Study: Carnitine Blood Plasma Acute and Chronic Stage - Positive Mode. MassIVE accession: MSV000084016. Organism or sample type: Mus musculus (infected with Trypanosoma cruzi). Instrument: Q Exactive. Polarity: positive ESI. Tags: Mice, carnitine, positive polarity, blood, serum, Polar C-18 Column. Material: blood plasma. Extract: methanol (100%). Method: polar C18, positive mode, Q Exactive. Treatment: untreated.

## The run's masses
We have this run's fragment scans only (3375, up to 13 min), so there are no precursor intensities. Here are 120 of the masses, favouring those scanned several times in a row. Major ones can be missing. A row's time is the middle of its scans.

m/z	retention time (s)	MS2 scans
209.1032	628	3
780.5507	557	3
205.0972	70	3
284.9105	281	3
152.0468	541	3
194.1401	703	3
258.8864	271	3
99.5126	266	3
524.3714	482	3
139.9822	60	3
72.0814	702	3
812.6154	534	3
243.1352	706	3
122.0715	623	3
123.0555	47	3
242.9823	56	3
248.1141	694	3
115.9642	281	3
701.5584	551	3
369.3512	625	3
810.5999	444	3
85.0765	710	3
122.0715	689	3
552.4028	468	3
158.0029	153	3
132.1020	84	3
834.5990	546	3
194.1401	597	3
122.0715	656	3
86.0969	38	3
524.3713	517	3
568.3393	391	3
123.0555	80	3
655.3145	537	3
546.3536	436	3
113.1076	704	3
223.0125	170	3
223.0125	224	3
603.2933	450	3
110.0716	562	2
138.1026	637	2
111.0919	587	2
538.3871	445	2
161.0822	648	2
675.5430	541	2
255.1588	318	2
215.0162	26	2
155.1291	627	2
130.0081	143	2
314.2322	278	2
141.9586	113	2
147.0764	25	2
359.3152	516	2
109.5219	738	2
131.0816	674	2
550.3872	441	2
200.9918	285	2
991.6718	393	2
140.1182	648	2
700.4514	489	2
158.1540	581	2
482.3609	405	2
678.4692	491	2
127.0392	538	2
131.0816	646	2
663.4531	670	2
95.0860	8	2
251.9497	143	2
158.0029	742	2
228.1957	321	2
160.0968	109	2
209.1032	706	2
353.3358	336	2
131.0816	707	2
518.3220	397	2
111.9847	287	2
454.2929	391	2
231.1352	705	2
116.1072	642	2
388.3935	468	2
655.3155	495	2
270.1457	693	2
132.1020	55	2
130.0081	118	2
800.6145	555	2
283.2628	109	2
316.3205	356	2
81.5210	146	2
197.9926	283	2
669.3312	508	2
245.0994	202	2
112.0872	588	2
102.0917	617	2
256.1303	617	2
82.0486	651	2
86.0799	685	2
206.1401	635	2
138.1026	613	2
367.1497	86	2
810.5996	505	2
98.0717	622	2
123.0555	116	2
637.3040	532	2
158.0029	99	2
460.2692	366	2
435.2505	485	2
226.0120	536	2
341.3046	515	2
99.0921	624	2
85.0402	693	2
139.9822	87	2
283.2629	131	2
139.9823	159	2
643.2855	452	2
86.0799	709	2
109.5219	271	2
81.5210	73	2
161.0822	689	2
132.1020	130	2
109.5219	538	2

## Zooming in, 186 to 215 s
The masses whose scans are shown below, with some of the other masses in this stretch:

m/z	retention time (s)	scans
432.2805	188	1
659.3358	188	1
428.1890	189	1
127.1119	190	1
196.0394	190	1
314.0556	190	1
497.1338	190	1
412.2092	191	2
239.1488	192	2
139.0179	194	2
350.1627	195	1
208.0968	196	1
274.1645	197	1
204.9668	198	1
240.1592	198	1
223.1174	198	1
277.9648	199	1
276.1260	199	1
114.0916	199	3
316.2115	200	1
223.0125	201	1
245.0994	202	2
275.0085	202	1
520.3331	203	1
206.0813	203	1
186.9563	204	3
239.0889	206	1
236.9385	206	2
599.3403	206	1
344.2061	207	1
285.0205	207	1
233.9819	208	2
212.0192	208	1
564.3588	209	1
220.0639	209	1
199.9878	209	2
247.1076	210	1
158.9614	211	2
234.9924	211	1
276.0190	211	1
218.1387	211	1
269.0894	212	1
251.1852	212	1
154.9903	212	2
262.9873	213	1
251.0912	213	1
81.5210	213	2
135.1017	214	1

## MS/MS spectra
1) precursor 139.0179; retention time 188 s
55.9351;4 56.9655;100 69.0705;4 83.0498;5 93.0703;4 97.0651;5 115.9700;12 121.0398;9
Reads as calcium adduct ion (CaC4H7N2O+). A better scan would help confirm this. (p = 0.77)

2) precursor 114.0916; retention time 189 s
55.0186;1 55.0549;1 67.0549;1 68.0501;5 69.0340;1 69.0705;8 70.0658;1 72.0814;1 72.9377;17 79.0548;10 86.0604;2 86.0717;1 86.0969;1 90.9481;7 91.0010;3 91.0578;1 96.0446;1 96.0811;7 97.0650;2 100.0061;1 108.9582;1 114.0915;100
[M+H]+ of C6H11NO; best candidate, uncertain: Caprolactam, OC1=NCCCCC1. (p = 0.67).
Possible structures (probability):
Caprolactam, OC1=NCCCCC1 as [M+H]+ 0.67
Aminocaproic acid, NCCCCCC(=O)O as [M+H-H2O]+ 0.04
not listed 0.29
Annotated peaks:
114.0915 C6H12NO+ precursor
97.0650 C6H9O+ (loss of NH3)
96.0811 C6H10N+ (loss of H2O)
86.0969 C5H12N+ (loss of CO)
86.0604 C4H8NO+ (loss of C2H4)
79.0548 C6H7+ (loss of H2O + NH3)
72.0814 C4H10N+ (loss of C2H2O)
70.0658 C4H8N+ (loss of C2H4O)
69.0705 C5H9+ (loss of CH3NO)
68.0501 C4H6N+ (loss of C2H6O)
67.0549 C5H7+ (loss of CH5NO)
55.0549 C4H7+ (loss of C2H5NO)

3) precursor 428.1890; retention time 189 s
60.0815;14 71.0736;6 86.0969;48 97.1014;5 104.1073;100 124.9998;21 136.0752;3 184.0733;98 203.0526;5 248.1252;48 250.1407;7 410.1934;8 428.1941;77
Candidate ion formulas, none certain: C18H31NNaO9+ 0.12. Losses from the precursor: C6H12O6 to 248.1252. Low-mass fragments fit 104.1073 C5H14NO+, 86.0969 C5H12N+, 60.0815 C3H10N+.

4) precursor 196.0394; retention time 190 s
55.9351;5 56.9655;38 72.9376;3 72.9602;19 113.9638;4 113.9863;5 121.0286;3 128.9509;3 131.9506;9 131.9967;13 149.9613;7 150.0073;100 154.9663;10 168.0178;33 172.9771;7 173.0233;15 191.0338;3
Reads as calcium adduct ion (CaC6H10N3O2+). (p = 0.55)

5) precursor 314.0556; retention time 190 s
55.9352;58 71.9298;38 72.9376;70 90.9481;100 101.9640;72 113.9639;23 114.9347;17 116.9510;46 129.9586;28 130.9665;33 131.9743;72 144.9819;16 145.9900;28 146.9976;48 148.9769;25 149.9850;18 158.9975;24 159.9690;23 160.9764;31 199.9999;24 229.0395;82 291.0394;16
Reads as inorganic or metal-containing ion. (p = 0.80)

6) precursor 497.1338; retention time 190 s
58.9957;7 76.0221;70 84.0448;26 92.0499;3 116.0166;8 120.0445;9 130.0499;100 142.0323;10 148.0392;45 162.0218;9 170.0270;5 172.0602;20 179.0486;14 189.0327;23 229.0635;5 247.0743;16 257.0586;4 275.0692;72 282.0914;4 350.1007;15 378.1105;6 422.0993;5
Likely formula C20H24N4O9S ([M+H]+, ion C20H25N4O9S+). (p = 0.81). Likely class: Carboxylic acids and derivatives.
Annotated peaks:
282.0914 C12H16N3O3S+
275.0692 C10H15N2O5S+
172.0602 C7H10NO4+
170.0270 C7H8NO2S+
148.0392 C8H6NO2+
142.0323 C6H8NOS+
130.0499 C5H8NO3+
120.0445 C7H6NO+
116.0166 C4H6NOS+
84.0448 C4H6NO+
76.0221 C2H6NS+
58.9957 C2H3S+

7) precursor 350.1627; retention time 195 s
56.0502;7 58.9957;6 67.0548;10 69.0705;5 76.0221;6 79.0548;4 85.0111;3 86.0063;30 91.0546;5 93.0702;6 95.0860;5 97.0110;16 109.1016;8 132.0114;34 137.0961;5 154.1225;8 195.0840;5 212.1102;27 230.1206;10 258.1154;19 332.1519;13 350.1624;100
Likely formula C15H27NO6S ([M+H]+, ion C15H28NO6S+). (p = 0.91). Likely class: Carboxylic acids and derivatives.
Possible structures for C15H27NO6S [M+H]+ (probability):
O=C(CCCCCCCC1NC(C(=O)O)CS1)OCC(O)CO (in silico) 0.22
not listed 0.78
Annotated peaks:
350.1624 C15H28NO6S+ precursor
230.1206 C11H20NO2S+ (loss of C4H8O4)
212.1102 C11H18NOS+ (loss of C4H10O5)
154.1225 C9H16NO+ (loss of C6H12O5S)
137.0961 C9H13O+
132.0114 C4H6NO2S+
109.1016 C8H13+
97.0110 C5H5S+
95.0860 C7H11+
93.0702 C7H9+
91.0546 C7H7+
86.0063 C3H4NS+
85.0111 C4H5S+
79.0548 C6H7+
76.0221 C2H6NS+
69.0705 C5H9+
67.0548 C5H7+
58.9957 C2H3S+
56.0502 C3H6N+

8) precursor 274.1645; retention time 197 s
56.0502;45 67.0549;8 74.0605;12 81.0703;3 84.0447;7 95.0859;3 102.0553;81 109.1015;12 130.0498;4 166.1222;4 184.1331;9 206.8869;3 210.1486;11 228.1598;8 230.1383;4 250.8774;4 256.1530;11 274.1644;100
Likely formula C13H23NO5 ([M+H]+, ion C13H24NO5+). (p = 0.78). Likely class: Carboxylic acids and derivatives.
Annotated peaks:
274.1644 C13H24NO5+ precursor
230.1383 C11H20NO4+ (loss of C2H4O)
228.1598 C12H22NO3+ (loss of CH2O2)
210.1486 C12H20NO2+ (loss of CH2O2 + H2O)
184.1331 C10H18NO2+ (loss of C3H6O3)
166.1222 C10H16NO+ (loss of C3H8O4)
130.0498 C5H8NO3+ (loss of C8H16O2)
109.1015 C8H13+ (loss of C5H11NO5)
102.0553 C4H8NO2+ (loss of C9H16O3)
95.0859 C7H11+ (loss of C6H13NO5)
84.0447 C4H6NO+ (loss of C9H18O4)
81.0703 C6H9+ (loss of C7H15NO5)
74.0605 C3H8NO+
67.0549 C5H7+
56.0502 C3H6N+

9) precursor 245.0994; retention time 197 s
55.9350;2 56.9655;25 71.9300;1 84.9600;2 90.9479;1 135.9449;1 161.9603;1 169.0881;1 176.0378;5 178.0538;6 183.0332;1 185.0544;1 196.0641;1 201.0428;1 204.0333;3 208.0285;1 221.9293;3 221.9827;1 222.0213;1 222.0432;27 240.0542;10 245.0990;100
Tentative composition C9H18NaO6+. This ion alone may not settle the call.

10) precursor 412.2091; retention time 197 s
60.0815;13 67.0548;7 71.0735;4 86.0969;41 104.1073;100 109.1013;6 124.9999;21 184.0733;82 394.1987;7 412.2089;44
Tentatively the lipid LPC 9:1;O (C17H34NO8P, [M+H]+). (p = 0.76).
Annotated peaks:
412.2089 C17H35NO8P+ precursor
394.1987 C17H33NO7P+ (loss of H2O)
184.0733 C5H15NO4P+
124.9999 C2H6O4P+
109.1013 C8H13+
104.1073 C5H14NO+
86.0969 C5H12N+
67.0548 C5H7+
60.0815 C3H10N+

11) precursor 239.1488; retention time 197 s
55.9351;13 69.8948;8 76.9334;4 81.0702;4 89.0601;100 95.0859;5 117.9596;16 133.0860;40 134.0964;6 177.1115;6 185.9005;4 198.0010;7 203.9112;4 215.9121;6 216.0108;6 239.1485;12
[M+H]+ of C10H22O6, probably pentaethylene glycol, OCCOCCOCCOCCOCCO. (p = 0.80). Likely class: Organooxygen compounds.
Possible structures for C10H22O6 [M+H]+ (probability):
pentaethylene glycol, OCCOCCOCCOCCOCCO 0.80
not listed 0.20
Annotated peaks:
239.1485 C10H23O6+ precursor
133.0860 C6H13O3+ (loss of C4H10O3)
95.0859 C7H11+
89.0601 C4H9O2+ (loss of C6H14O4)

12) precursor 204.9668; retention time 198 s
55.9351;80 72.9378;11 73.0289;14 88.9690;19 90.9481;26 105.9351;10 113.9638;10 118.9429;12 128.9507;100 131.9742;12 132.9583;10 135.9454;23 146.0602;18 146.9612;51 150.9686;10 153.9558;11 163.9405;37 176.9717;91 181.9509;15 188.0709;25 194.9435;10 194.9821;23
Reads as inorganic or metal-containing ion. (p = 0.80)

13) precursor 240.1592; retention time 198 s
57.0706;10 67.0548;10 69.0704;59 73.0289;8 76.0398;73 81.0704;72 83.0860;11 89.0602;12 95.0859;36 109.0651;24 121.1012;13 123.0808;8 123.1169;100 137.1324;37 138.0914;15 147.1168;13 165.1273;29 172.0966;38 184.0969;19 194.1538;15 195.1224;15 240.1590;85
Level 3: related to the [M+H-H2O]+ ion of 3-hydroxynonanoyl glycine, CCCCCCC(O)CC(=O)NCC(=O)O, with +C2H2 (+26.0157 Da). 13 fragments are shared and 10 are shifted. Ion formula C13H22NO3+. The link is tentative.
Annotated peaks:
240.1590 C13H22NO3+ precursor
194.1538 C12H20NO+ (loss of CH2O2)
165.1273 C11H17O+ (loss of C2H5NO2)
147.1168 C11H15+ (loss of C2H7NO3)
138.0914 C8H12NO+ (loss of C5H10O2)
137.1324 C10H17+ (loss of C3H5NO3)
123.1169 C9H15+ (loss of C4H7NO3)
123.0808 C8H11O+ (loss of C5H11NO2)
121.1012 C9H13+ (loss of C4H9NO3)
109.0651 C7H9O+ (loss of C6H13NO2)
95.0859 C7H11+ (loss of C6H11NO3)
83.0860 C6H11+ (loss of C7H11NO3)
81.0704 C6H9+ (loss of C7H13NO3)
76.0398 C2H6NO2+ (loss of C11H16O)
69.0704 C5H9+ (loss of C8H13NO3)
67.0548 C5H7+ (loss of C8H15NO3)
57.0706 C4H9+ (loss of C9H13NO3)

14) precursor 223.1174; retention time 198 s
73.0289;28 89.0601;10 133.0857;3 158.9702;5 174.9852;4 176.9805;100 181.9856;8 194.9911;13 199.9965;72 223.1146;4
The ion is C9H19O6+. Much of the strong signal is not assigned to this ion.

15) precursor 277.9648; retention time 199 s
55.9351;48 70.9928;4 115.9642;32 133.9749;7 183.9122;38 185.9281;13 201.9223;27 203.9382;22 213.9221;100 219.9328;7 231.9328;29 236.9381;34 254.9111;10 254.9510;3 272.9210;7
Reads as inorganic or metal-containing ion. (p = 0.80)

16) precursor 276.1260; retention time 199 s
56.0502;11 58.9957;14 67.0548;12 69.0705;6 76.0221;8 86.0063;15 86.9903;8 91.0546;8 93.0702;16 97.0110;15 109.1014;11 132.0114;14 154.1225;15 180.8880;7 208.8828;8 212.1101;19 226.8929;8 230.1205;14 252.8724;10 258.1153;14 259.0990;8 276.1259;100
[M+H]+ of C12H21NO4S; best candidate, uncertain: 2-(7-carboxyheptyl)-1,3-thiazolidine-4-carboxylic acid, O=C(O)CCCCCCCC1NC(C(=O)O)CS1. (p = 0.63). Likely class: Carboxylic acids and derivatives.
Possible structures for C12H21NO4S [M+H]+ (probability):
2-(7-carboxyheptyl)-1,3-thiazolidine-4-carboxylic acid, O=C(O)CCCCCCCC1NC(C(=O)O)CS1 0.63
not listed 0.37
Annotated peaks:
276.1259 C12H22NO4S+ precursor
212.1101 C11H18NOS+ (loss of CH2O2 + H2O)
154.1225 C9H16NO+ (loss of C3H6O3S)
132.0114 C4H6NO2S+ (loss of C8H16O2)
109.1014 C8H13+ (loss of C4H9NO4S)
97.0110 C5H5S+ (loss of C7H17NO4)
93.0702 C7H9+ (loss of C5H13NO4S)
91.0546 C7H7+
86.9903 C3H3OS+ (loss of C9H19NO3)
86.0063 C3H4NS+ (loss of C9H18O4)
76.0221 C2H6NS+
69.0705 C5H9+
67.0548 C5H7+
58.9957 C2H3S+
56.0502 C3H6N+

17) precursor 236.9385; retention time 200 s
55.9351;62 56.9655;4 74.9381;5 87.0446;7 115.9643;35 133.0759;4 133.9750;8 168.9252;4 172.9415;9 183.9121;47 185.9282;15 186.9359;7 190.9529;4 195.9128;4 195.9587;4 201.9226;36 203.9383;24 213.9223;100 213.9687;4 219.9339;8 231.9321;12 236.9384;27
Reads as inorganic or metal-containing ion. (p = 0.80)

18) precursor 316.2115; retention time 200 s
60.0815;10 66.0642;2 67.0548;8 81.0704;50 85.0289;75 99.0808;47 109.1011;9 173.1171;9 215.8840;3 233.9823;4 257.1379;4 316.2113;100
[M+H]+ of CAR 9:1;O, C16H29NO5 (rule-based lipid annotation).
Annotated peaks:
316.2113 C16H30NO5+ precursor
257.1379 C13H21O5+ (loss of C3H9N)
173.1171 C9H17O3+ (loss of C7H13NO2)
109.1011 C8H13+
99.0808 C6H11O+
85.0289 C4H5O2+
81.0704 C6H9+
67.0548 C5H7+
60.0815 C3H10N+

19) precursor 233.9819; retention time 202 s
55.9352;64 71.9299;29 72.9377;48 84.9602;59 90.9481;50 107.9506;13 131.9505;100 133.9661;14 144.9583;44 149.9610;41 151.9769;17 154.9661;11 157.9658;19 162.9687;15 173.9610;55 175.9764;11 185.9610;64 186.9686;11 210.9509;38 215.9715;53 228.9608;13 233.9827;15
Reads as inorganic or metal-containing ion. (p = 0.80)

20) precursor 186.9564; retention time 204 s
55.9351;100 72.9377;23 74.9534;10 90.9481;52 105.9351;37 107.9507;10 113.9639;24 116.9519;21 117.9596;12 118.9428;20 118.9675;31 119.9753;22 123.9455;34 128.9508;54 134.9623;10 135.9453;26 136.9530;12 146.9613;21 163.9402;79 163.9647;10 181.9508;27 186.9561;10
Reads as inorganic or metal-containing ion. (p = 0.80)

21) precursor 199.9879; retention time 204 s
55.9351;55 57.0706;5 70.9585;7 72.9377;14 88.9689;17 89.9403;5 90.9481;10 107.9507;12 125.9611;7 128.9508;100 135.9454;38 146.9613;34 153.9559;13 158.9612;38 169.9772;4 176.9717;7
Reads as inorganic or metal-containing ion. (p = 0.80)

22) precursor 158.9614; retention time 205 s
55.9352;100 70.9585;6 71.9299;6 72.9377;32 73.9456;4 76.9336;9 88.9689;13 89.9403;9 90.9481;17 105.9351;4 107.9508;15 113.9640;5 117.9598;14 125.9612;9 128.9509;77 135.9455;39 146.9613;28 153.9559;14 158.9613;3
Reads as salt cluster ion. (p = 0.80)

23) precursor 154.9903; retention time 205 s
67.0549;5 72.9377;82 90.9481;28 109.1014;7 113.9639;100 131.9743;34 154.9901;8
Reads as inorganic or metal-containing ion. (p = 0.80)

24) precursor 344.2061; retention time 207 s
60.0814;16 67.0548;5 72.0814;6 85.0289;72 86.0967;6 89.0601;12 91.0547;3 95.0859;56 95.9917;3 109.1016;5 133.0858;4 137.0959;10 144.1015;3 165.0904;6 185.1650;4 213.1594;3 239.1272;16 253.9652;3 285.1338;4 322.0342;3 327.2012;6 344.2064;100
[M+H]+ of CAR 10:2;O2, C17H29NO6 (rule-based lipid annotation). Only the carbons, unsaturation and extra oxygens of the chain are known.
Annotated peaks:
344.2064 C17H30NO6+ precursor
285.1338 C14H21O6+ (loss of C3H9N)
144.1015 C7H14NO2+
137.0959 C9H13O+
133.0858 C6H13O3+
109.1016 C8H13+
95.0859 C7H11+
89.0601 C4H9O2+
86.0967 C5H12N+
85.0289 C4H5O2+
72.0814 C4H10N+
67.0548 C5H7+
60.0814 C3H10N+

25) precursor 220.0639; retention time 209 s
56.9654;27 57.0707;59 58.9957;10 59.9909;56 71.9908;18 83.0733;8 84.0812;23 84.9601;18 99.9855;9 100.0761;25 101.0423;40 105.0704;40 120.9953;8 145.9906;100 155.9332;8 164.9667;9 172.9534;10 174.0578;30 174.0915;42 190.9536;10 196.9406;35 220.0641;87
Likely formula C8H13NO4S ([M+H]+, ion C8H14NO4S+). (p = 0.91).
Annotated peaks:
220.0641 C8H14NO4S+ precursor
174.0578 C7H12NO2S+ (loss of CH2O2)
145.9906 C4H4NO3S+ (loss of C4H10O)
120.9953 C3H5O3S+ (loss of C5H9NO)
105.0704 C8H9+
101.0423 C5H9S+ (loss of C3H5NO4)
100.0761 C5H10NO+ (loss of C3H4O3S)
99.9855 C3H2NOS+ (loss of C5H12O3)
84.0812 C5H10N+ (loss of C3H4O4S)
71.9908 C2H2NS+ (loss of C6H12O4)
59.9909 CH2NS+ (loss of C7H12O4)
58.9957 C2H3S+ (loss of C6H11NO4)
57.0707 C4H9+ (loss of C4H5NO4S)

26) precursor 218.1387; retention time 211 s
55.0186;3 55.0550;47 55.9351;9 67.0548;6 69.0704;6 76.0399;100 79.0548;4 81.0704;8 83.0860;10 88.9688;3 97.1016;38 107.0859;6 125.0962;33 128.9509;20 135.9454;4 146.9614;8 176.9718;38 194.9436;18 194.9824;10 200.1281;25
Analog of 3-hydroxynonanoyl glycine (CCCCCCC(O)CC(=O)NCC(=O)O); mass difference -14.0157, -CH2. 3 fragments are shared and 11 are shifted. That gives C10H19NO4 ([M+H]+). Treat the relationship as a lead only.
Annotated peaks:
200.1281 C10H18NO3+ (loss of H2O)
125.0962 C8H13O+ (loss of C2H7NO3)
107.0859 C8H11+
97.1016 C7H13+ (loss of C3H7NO4)
83.0860 C6H11+ (loss of C4H9NO4)
81.0704 C6H9+ (loss of C4H11NO4)
79.0548 C6H7+
76.0399 C2H6NO2+ (loss of C8H14O2)
69.0704 C5H9+ (loss of C5H11NO4)
67.0548 C5H7+ (loss of C5H13NO4)
55.0550 C4H7+ (loss of C6H13NO4)
55.0186 C3H3O+ (loss of C7H17NO3)

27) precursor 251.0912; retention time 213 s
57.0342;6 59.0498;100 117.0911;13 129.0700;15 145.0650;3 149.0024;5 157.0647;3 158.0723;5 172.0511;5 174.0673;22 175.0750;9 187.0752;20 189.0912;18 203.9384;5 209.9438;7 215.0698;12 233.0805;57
Likely formula C13H14O5 ([M+H]+, ion C13H15O5+). (p = 0.94).
Annotated peaks:
233.0805 C13H13O4+ (loss of H2O)
189.0912 C12H13O2+ (loss of CH2O3)
187.0752 C12H11O2+ (loss of CH2O2 + H2O)
175.0750 C11H11O2+ (loss of C2H4O3)
174.0673 C11H10O2+•
129.0700 C10H9+ (loss of C3H6O5)
59.0498 C3H7O+ (loss of C10H8O4)
57.0342 C3H5O+ (loss of C10H10O4)

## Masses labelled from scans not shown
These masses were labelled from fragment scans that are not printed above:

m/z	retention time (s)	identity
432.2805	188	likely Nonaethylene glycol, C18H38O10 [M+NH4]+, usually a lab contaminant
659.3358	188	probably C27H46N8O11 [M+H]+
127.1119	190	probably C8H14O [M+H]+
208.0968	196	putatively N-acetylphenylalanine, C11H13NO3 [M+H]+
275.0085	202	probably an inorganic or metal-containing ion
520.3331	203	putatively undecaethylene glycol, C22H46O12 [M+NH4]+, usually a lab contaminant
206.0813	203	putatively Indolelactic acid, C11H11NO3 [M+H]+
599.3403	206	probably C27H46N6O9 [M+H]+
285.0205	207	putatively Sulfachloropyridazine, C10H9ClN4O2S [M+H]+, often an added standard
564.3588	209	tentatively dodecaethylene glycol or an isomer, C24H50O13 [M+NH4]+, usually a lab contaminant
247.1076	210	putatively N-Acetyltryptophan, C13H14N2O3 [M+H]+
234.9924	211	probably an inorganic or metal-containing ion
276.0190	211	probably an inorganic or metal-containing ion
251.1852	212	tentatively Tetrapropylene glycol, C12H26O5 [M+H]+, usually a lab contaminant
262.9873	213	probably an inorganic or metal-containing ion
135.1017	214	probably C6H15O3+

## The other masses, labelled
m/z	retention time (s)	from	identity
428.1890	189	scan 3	unlabelled
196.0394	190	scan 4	probably a calcium adduct ion
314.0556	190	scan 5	probably an inorganic or metal-containing ion
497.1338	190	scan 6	probably C20H24N4O9S [M+H]+
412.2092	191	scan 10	tentatively LPC 9:1;O, C17H34NO8P [M+H]+
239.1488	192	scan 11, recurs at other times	likely pentaethylene glycol, C10H22O6 [M+H]+, usually a lab contaminant (perhaps background, or a peak's tail)
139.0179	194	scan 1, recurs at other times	probably a calcium adduct ion (perhaps background, or a peak's tail)
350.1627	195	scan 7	probably C15H27NO6S [M+H]+
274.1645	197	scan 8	probably C13H23NO5 [M+H]+
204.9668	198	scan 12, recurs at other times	probably an inorganic or metal-containing ion (perhaps background, or a peak's tail)
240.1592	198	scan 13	C13H22NO3+
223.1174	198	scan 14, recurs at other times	probably C9H19O6+ (the spectrum may be mixed) (perhaps background, or a peak's tail)
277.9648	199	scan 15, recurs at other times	probably an inorganic or metal-containing ion (perhaps background, or a peak's tail)
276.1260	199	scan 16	tentatively 2-(7-carboxyheptyl)-1,3-thiazolidine-4-carboxylic acid, C12H21NO4S [M+H]+
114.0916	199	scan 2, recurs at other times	tentatively Caprolactam, C6H11NO [M+H]+, usually a lab contaminant (perhaps background, or a peak's tail)
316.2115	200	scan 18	CAR 9:1;O, C16H29NO5 [M+H]+
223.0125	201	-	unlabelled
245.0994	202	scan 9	tentatively C9H18NaO6+
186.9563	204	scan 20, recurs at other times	probably an inorganic or metal-containing ion (perhaps background, or a peak's tail)
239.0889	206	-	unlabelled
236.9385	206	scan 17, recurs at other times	probably an inorganic or metal-containing ion (perhaps background, or a peak's tail)
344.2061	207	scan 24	CAR 10:2;O2, C17H29NO6 [M+H]+
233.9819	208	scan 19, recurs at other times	probably an inorganic or metal-containing ion (perhaps background, or a peak's tail)
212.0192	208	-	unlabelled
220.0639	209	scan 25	probably C8H13NO4S [M+H]+
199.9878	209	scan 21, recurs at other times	probably an inorganic or metal-containing ion (perhaps background, or a peak's tail)
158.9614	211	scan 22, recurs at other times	probably a salt cluster ion (perhaps background, or a peak's tail)
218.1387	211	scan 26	probably C10H19NO4 [M+H]+
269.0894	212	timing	probably [M+Na]+ of the molecule that gives 247.1076 (putatively N-Acetyltryptophan)
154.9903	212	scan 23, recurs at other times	probably an inorganic or metal-containing ion (perhaps background, or a peak's tail)
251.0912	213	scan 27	probably C13H14O5 [M+H]+
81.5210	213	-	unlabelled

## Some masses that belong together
- At 210 s, 2 masses probably come from one molecule, putatively N-Acetyltryptophan (C13H14N2O3): 247.1076 [M+H]+ and 269.0894 [M+Na]+.